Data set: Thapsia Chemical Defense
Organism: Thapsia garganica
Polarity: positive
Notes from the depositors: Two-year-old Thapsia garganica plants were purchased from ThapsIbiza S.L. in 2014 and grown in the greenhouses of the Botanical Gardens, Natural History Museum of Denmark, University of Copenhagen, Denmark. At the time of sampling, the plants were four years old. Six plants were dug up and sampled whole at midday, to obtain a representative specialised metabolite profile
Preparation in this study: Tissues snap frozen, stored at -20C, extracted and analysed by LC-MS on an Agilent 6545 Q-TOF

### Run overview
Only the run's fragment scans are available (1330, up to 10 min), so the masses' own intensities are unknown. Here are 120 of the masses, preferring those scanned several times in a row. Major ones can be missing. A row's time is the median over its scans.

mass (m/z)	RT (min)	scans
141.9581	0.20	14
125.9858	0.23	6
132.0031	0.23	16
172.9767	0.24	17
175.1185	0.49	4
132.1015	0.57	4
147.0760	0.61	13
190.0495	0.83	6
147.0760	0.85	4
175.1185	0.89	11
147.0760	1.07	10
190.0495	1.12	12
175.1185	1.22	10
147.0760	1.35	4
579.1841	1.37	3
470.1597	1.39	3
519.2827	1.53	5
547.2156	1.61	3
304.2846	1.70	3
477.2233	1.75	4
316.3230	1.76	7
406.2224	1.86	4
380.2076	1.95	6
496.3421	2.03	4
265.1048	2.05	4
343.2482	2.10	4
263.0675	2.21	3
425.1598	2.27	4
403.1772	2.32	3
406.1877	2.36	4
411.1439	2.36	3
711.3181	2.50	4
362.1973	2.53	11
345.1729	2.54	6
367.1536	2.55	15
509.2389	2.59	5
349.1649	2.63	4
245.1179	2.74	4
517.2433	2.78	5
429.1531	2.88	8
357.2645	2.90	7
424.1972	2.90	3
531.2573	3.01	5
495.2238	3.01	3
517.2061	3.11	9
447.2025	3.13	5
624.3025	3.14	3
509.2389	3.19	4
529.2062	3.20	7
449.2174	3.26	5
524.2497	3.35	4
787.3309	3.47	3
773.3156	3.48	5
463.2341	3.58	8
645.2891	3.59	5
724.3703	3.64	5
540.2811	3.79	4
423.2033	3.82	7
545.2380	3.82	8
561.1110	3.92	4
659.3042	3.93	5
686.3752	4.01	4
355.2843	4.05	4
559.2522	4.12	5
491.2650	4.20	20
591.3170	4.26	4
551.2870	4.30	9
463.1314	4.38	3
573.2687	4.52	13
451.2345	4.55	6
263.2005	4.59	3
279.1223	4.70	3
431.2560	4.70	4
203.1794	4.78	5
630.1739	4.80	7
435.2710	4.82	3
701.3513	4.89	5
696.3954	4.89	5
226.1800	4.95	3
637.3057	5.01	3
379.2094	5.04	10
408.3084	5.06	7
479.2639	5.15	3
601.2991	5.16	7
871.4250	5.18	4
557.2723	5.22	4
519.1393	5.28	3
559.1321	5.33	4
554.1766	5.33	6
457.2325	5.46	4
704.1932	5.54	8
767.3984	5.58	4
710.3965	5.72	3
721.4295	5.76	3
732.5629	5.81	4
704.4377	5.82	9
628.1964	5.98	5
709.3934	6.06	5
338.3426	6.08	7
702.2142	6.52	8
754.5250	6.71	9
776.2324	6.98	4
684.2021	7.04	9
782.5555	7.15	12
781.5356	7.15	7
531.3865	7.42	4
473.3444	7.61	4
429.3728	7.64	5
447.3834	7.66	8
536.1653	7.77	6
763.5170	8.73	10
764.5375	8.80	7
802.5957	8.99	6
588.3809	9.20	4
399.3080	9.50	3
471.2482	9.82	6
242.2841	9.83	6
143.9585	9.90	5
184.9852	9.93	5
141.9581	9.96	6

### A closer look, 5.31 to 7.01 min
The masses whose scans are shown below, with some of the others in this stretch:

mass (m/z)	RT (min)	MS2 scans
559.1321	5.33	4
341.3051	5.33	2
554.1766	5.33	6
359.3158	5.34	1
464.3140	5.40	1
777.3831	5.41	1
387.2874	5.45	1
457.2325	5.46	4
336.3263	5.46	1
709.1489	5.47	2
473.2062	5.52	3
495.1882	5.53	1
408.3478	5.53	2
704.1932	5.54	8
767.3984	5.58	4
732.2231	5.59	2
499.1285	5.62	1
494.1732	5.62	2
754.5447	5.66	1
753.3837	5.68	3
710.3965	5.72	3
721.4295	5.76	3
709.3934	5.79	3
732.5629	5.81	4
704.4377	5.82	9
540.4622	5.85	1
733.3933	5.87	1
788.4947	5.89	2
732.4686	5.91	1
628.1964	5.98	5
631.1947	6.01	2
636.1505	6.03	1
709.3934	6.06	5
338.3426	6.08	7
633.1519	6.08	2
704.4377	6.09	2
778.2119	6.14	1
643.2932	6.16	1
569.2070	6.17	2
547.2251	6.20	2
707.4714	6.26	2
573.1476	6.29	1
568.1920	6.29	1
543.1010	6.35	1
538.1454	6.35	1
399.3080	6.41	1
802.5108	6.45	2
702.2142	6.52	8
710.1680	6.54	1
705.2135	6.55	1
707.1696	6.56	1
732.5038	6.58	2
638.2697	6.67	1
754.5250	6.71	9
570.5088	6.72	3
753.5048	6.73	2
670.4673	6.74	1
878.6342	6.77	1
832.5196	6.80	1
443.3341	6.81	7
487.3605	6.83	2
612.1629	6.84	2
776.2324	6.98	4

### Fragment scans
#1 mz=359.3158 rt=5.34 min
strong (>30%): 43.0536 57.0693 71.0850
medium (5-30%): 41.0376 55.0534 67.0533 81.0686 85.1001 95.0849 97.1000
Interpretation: C21H43O4+; most likely C21H42O4 as [M+H]+. No structure assigned.
Peak assignments: 41.0376 = C3H5+ | 43.0536 = C3H7+ | 55.0534 = C4H7+ | 57.0693 = C4H9+ | 67.0533 = C5H7+ | 71.0850 = C5H11+ | 85.1001 = C6H13+ | 95.0849 = C7H11+ | 97.1000 = C7H13+

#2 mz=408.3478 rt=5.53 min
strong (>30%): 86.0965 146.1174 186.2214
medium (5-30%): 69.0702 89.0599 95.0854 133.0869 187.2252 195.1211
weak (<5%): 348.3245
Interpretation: C25H46NO3+; most likely C25H45NO3 as [M+H]+. No structure assigned.
Peak assignments: 69.0702 = C5H9+ | 86.0965 = C5H12N+ | 95.0854 = C7H11+ | 146.1174 = C7H16NO2+ | 186.2214 = C12H28N+

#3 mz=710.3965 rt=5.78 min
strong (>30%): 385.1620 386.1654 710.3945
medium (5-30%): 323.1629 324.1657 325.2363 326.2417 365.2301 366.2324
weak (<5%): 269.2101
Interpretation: Ranked ion formulas (unconfirmed): C33H60NO15+ 0.40. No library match.

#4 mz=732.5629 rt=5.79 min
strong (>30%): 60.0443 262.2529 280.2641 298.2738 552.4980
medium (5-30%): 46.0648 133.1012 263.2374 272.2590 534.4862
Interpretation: C40H78NO10+; most likely C40H77NO10 as [M+H]+. No structure assigned.
Peak assignments: 46.0648 = C2H8N+ | 60.0443 = C2H6NO+ | 133.1012 = C10H13+ | 262.2529 = C18H32N+ | 263.2374 = C18H31O+ | 272.2590 = C16H34NO2+ | 280.2641 = C18H34NO+ | 298.2738 = C18H36NO2+ | 534.4862 = C34H64NO3+ | 552.4980 = C34H66NO4+

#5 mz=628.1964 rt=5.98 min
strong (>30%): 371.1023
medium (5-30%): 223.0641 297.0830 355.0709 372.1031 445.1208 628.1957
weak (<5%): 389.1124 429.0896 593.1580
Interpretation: Likely siloxane background ion.

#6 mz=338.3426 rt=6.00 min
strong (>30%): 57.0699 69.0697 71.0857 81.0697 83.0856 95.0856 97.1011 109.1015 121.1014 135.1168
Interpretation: C22H43NO, seen as [M+H]+: FA 22:1 amide.
Peak assignments: 57.0699 = C4H9+ | 69.0697 = C5H9+ | 71.0857 = C5H11+ | 81.0697 = C6H9+ | 83.0856 = C6H11+ | 95.0856 = C7H11+ | 97.1011 = C7H13+ | 109.1015 = C8H13+ | 121.1014 = C9H13+ | 135.1168 = C10H15+

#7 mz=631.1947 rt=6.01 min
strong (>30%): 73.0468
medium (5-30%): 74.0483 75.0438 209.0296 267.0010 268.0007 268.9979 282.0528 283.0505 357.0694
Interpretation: Likely siloxane background ion.

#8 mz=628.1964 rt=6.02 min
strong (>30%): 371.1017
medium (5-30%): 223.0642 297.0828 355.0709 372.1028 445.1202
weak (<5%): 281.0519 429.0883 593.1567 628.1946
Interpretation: Likely siloxane background ion.

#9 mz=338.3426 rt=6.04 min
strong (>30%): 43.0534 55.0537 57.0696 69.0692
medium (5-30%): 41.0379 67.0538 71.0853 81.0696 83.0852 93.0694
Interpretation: Composition C22H44NO+; not identified further. Likely class: Fatty Acyls.
Peak assignments: 41.0379 = C3H5+ | 43.0534 = C3H7+ | 55.0537 = C4H7+ | 57.0696 = C4H9+ | 67.0538 = C5H7+ | 69.0692 = C5H9+ | 71.0853 = C5H11+ | 81.0696 = C6H9+ | 83.0852 = C6H11+ | 93.0694 = C7H9+

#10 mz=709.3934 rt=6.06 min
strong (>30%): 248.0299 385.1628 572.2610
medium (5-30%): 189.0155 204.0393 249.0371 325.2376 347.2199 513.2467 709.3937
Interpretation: Best ion formula, uncertain: C39H58NaO10+.
Peak assignments: 189.0155 = C8H6NaO4+ | 204.0393 = C9H9NaO4+• | 249.0371 = C10H10NaO6+ | 325.2376 = C19H33O4+ | 709.3937 = C39H58NaO10+ precursor

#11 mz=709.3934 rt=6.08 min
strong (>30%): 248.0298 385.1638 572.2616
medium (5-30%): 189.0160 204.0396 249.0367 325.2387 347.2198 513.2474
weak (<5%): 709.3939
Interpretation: Best ion formula, uncertain: C39H58NaO10+.
Peak assignments: 189.0160 = C8H6NaO4+ | 204.0396 = C9H9NaO4+• | 249.0367 = C10H10NaO6+ | 709.3939 = C39H58NaO10+ precursor

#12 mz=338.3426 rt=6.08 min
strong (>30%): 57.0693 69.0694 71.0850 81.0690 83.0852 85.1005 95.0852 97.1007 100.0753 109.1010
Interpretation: C22H44NO+; most likely C22H43NO as [M+H]+. No structure assigned.
Peak assignments: 57.0693 = C4H9+ | 69.0694 = C5H9+ | 71.0850 = C5H11+ | 81.0690 = C6H9+ | 83.0852 = C6H11+ | 85.1005 = C6H13+ | 95.0852 = C7H11+ | 97.1007 = C7H13+ | 100.0753 = C5H10NO+ | 109.1010 = C8H13+

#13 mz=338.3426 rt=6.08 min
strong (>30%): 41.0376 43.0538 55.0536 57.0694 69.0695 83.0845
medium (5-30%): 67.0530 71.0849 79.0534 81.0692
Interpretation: A weak lead: FA 22:1 amide, C22H43NO, [M+H]+.
Peak assignments: 41.0376 = C3H5+ | 43.0538 = C3H7+ | 55.0536 = C4H7+ | 57.0694 = C4H9+ | 69.0695 = C5H9+ | 71.0849 = C5H11+ | 79.0534 = C6H7+ | 81.0692 = C6H9+ | 83.0845 = C6H11+

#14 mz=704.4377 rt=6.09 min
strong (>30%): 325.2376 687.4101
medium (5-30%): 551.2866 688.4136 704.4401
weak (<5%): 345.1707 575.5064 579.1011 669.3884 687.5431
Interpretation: Losses from the precursor: NH3 to 687.4101. Ranked ion formulas (unconfirmed): C39H62NO10+ 0.52; C45H58N3O4+ 0.13. The first would be C39H58O10 as [M+NH4]+. If C39H62NO10+: assigned product ions: 687.4101 C39H59O10+, 551.2866 C29H43O10+, 325.2376 C19H33O4+. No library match.

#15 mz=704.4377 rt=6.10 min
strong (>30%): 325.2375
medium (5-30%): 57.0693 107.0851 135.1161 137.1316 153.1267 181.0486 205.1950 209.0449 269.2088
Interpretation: Low-mass fragments fit 137.1316 C10H17+, 135.1161 C10H15+, 107.0851 C8H11+, 57.0693 C4H9+. Ranked ion formulas (unconfirmed): C39H62NO10+ 0.23. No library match.

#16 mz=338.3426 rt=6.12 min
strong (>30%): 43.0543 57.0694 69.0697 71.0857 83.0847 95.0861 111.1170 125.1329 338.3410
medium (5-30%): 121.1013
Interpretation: Probably FA 22:1 amide, C22H43NO, as [M+H]+.
Peak assignments: 43.0543 = C3H7+ | 57.0694 = C4H9+ | 69.0697 = C5H9+ | 71.0857 = C5H11+ | 83.0847 = C6H11+ | 95.0861 = C7H11+ | 111.1170 = C8H15+ | 121.1013 = C9H13+ | 125.1329 = C9H17+ | 338.3410 = C22H44NO+ precursor

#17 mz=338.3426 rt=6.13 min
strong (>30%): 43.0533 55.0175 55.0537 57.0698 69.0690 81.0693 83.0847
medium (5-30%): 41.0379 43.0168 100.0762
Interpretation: C22H44NO+; most likely C22H43NO as [M+H]+. No structure assigned.
Peak assignments: 41.0379 = C3H5+ | 43.0168 = C2H3O+ | 43.0533 = C3H7+ | 55.0175 = C3H3O+ | 55.0537 = C4H7+ | 57.0698 = C4H9+ | 69.0690 = C5H9+ | 81.0693 = C6H9+ | 83.0847 = C6H11+ | 100.0762 = C5H10NO+

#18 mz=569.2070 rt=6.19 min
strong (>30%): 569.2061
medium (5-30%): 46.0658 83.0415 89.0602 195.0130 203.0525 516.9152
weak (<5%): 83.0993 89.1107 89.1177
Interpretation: Tentatively CCC(=O)c1ccc(Cl)cc1-c1cc(=O)n(C(CCOC(C)(C)C)C(=O)Nc2ccc(C(=O)O)cc2)cc1OC (C30H33ClN2O7, [M+H]+). A better scan would help confirm this.
Peak assignments: 46.0658 = C2H8N+ | 569.2061 = C30H34ClN2O7+ precursor
Structure candidates for C30H33ClN2O7 [M+H]+, most likely first: CCC(=O)c1ccc(Cl)cc1-c1cc(=O)n(C(CCOC(C)(C)C)C(=O)Nc2ccc(C(=O)O)cc2)cc1OC, p=0.66 | something else, p=0.34

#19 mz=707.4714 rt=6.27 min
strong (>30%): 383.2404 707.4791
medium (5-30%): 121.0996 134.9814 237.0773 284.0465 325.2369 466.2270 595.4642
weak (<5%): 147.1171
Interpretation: Low-mass fragments fit 147.1171 C11H15+. No formula scored well. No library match.

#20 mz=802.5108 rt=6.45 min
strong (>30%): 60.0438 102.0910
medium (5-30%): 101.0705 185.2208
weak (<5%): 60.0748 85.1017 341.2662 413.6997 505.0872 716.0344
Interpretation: Low-mass fragments fit 101.0705 C4H9N2O+, 60.0438 C2H6NO+. No formula scored well. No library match.

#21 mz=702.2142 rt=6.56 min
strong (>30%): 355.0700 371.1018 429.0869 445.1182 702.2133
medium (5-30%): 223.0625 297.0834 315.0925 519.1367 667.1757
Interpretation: Likely siloxane background ion. A better scan would help confirm this.

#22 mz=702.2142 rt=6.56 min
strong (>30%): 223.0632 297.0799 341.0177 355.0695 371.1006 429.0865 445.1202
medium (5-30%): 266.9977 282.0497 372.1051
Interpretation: Likely siloxane background ion.

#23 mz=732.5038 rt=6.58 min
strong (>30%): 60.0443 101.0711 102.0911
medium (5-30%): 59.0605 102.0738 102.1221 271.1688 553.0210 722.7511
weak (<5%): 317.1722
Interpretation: Low-mass fragments fit 101.0711 C4H9N2O+, 60.0443 C2H6NO+, 59.0605 C2H7N2+. No formula scored well. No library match.

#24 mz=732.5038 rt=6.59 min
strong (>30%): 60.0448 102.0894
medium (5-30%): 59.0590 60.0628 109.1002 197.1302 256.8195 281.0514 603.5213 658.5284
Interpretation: Low-mass fragments fit 109.1002 C8H13+, 60.0448 C2H6NO+. No formula scored well. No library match.

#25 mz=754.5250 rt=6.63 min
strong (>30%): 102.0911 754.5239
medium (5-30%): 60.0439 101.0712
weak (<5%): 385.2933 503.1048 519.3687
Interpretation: Low-mass fragments fit 101.0712 C4H9N2O+, 60.0439 C2H6NO+. No formula scored well. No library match.

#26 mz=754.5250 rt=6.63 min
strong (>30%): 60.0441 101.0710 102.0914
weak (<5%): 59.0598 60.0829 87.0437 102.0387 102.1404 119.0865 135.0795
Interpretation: Low-mass fragments fit 102.0914 C5H12NO+, 101.0710 C4H9N2O+, 60.0441 C2H6NO+. No formula scored well. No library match.

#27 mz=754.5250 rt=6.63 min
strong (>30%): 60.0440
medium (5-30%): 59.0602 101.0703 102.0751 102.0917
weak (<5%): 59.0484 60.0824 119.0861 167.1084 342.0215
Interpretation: Low-mass fragments fit 102.0917 C5H12NO+, 101.0703 C4H9N2O+, 60.0440 C2H6NO+, 59.0602 C2H7N2+. No formula scored well. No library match.

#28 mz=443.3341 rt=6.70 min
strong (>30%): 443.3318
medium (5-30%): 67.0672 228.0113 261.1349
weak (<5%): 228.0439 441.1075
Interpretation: Best ion formula, uncertain: C23H48NaO6+. A better scan would help confirm this.

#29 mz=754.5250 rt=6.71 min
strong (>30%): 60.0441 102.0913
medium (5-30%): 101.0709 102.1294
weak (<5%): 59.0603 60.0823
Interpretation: Low-mass fragments fit 101.0709 C4H9N2O+, 60.0441 C2H6NO+. No formula scored well. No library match.

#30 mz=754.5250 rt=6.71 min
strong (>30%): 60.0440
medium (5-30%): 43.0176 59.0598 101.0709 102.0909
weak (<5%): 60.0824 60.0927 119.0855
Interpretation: Low-mass fragments fit 101.0709 C4H9N2O+, 60.0440 C2H6NO+, 59.0598 C2H7N2+, 43.0176 C2H3O+. No formula scored well. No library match.

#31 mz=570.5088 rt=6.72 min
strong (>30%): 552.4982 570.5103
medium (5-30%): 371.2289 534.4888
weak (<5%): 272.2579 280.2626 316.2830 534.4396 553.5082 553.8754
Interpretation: C34H68NO5+; most likely C34H67NO5 as [M+H]+. No structure assigned. Likely class: Sphingolipids.
Peak assignments: 272.2579 = C16H34NO2+ | 280.2626 = C18H34NO+ | 316.2830 = C18H38NO3+ | 534.4888 = C34H64NO3+ | 552.4982 = C34H66NO4+ | 570.5103 = C34H68NO5+ precursor

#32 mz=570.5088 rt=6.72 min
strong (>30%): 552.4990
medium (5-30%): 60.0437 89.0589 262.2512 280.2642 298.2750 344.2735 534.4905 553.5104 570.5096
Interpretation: A weak lead: Cer 34:1;O4, C34H67NO5, [M+H]+.
Peak assignments: 60.0437 = C2H6NO+ | 262.2512 = C18H32N+ | 280.2642 = C18H34NO+ | 298.2750 = C18H36NO2+ | 552.4990 = C34H66NO4+ | 570.5096 = C34H68NO5+ precursor

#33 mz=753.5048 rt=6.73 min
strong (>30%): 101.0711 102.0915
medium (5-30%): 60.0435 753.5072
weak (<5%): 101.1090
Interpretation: Low-mass fragments fit 102.0915 C5H12NO+, 101.0711 C4H9N2O+, 60.0435 C2H6NO+. No formula scored well. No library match.

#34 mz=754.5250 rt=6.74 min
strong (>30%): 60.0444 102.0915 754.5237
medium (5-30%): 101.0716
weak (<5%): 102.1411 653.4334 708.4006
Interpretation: Low-mass fragments fit 102.0915 C5H12NO+, 101.0716 C4H9N2O+, 60.0444 C2H6NO+. No formula scored well. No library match.

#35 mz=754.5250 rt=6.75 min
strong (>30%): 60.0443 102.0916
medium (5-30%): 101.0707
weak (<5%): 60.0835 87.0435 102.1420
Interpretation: Low-mass fragments fit 102.0916 C5H12NO+, 101.0707 C4H9N2O+, 60.0443 C2H6NO+. No formula scored well. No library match.

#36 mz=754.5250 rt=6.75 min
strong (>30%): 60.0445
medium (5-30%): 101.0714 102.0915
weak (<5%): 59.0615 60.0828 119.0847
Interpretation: Low-mass fragments fit 102.0915 C5H12NO+, 101.0714 C4H9N2O+, 60.0445 C2H6NO+. No formula scored well. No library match.

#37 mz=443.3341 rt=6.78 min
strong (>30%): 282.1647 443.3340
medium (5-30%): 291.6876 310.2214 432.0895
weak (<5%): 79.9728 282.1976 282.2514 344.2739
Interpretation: Best ion formula, uncertain: C23H48NaO6+. A better scan would help confirm this.

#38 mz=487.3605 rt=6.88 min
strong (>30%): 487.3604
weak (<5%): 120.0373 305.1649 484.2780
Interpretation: Best ion formula, uncertain: C25H52NaO7+. A better scan would help confirm this.

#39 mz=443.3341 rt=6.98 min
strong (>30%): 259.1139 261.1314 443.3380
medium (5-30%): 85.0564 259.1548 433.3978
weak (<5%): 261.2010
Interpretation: No formula scored well. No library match.

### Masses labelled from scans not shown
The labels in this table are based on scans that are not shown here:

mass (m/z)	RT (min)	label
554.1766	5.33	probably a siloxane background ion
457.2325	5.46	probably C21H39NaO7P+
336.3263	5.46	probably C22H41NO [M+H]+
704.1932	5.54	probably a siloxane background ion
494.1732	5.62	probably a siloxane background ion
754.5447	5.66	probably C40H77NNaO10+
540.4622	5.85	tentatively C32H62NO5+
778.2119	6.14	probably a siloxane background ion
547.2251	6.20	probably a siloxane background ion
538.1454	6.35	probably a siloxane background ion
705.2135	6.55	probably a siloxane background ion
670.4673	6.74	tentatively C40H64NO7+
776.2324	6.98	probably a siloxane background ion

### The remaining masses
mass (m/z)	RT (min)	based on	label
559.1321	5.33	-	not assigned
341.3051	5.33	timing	probably [M+H-H2O]+ of the molecule that gives 359.3158 (C21H42O4)
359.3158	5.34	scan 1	probably C21H42O4 [M+H]+
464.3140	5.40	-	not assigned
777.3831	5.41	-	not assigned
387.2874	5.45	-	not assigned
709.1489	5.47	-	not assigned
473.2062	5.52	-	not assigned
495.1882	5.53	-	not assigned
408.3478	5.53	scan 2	probably C25H45NO3 [M+H]+
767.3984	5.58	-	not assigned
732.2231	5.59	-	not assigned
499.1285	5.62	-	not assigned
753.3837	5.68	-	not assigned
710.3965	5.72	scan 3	not assigned
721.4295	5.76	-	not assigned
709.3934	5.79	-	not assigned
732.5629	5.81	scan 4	probably C40H77NO10 [M+H]+
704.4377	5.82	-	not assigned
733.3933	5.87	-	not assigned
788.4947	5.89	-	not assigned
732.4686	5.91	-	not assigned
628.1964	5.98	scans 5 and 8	probably a siloxane background ion
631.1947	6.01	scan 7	probably a siloxane background ion
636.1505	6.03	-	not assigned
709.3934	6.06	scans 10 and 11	tentatively C39H58NaO10+
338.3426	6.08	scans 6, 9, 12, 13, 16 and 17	putatively FA 22:1 amide, C22H43NO [M+H]+, usually a lab contaminant
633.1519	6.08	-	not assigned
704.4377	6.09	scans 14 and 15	not assigned
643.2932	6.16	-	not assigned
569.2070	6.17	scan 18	tentatively CCC(=O)c1ccc(Cl)cc1-c1cc(=O)n(C(CCOC(C)(C)C)C(=O)Nc2ccc(C(=O)O)cc2)cc1OC, C30H33ClN2O7 [M+H]+
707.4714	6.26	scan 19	not assigned
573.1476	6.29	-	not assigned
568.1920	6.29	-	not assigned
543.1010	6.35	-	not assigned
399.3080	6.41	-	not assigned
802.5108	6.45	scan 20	not assigned
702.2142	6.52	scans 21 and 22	probably a siloxane background ion
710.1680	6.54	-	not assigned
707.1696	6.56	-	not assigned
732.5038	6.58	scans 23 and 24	not assigned
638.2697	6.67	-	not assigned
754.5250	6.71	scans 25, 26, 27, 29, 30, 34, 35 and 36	not assigned
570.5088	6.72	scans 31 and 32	tentatively Cer 34:1;O4, C34H67NO5 [M+H]+
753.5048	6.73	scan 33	not assigned
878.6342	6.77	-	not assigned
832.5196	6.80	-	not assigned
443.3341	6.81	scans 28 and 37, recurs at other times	tentatively C23H48NaO6+ (perhaps background, or a peak's tail)
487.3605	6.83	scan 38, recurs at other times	tentatively C25H52NaO7+ (perhaps background, or a peak's tail)
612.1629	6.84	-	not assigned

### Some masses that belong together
- At 5.34 min, 2 masses probably come from one molecule, C21H42O4: 359.3158 [M+H]+ and 341.3051 [M+H-H2O]+.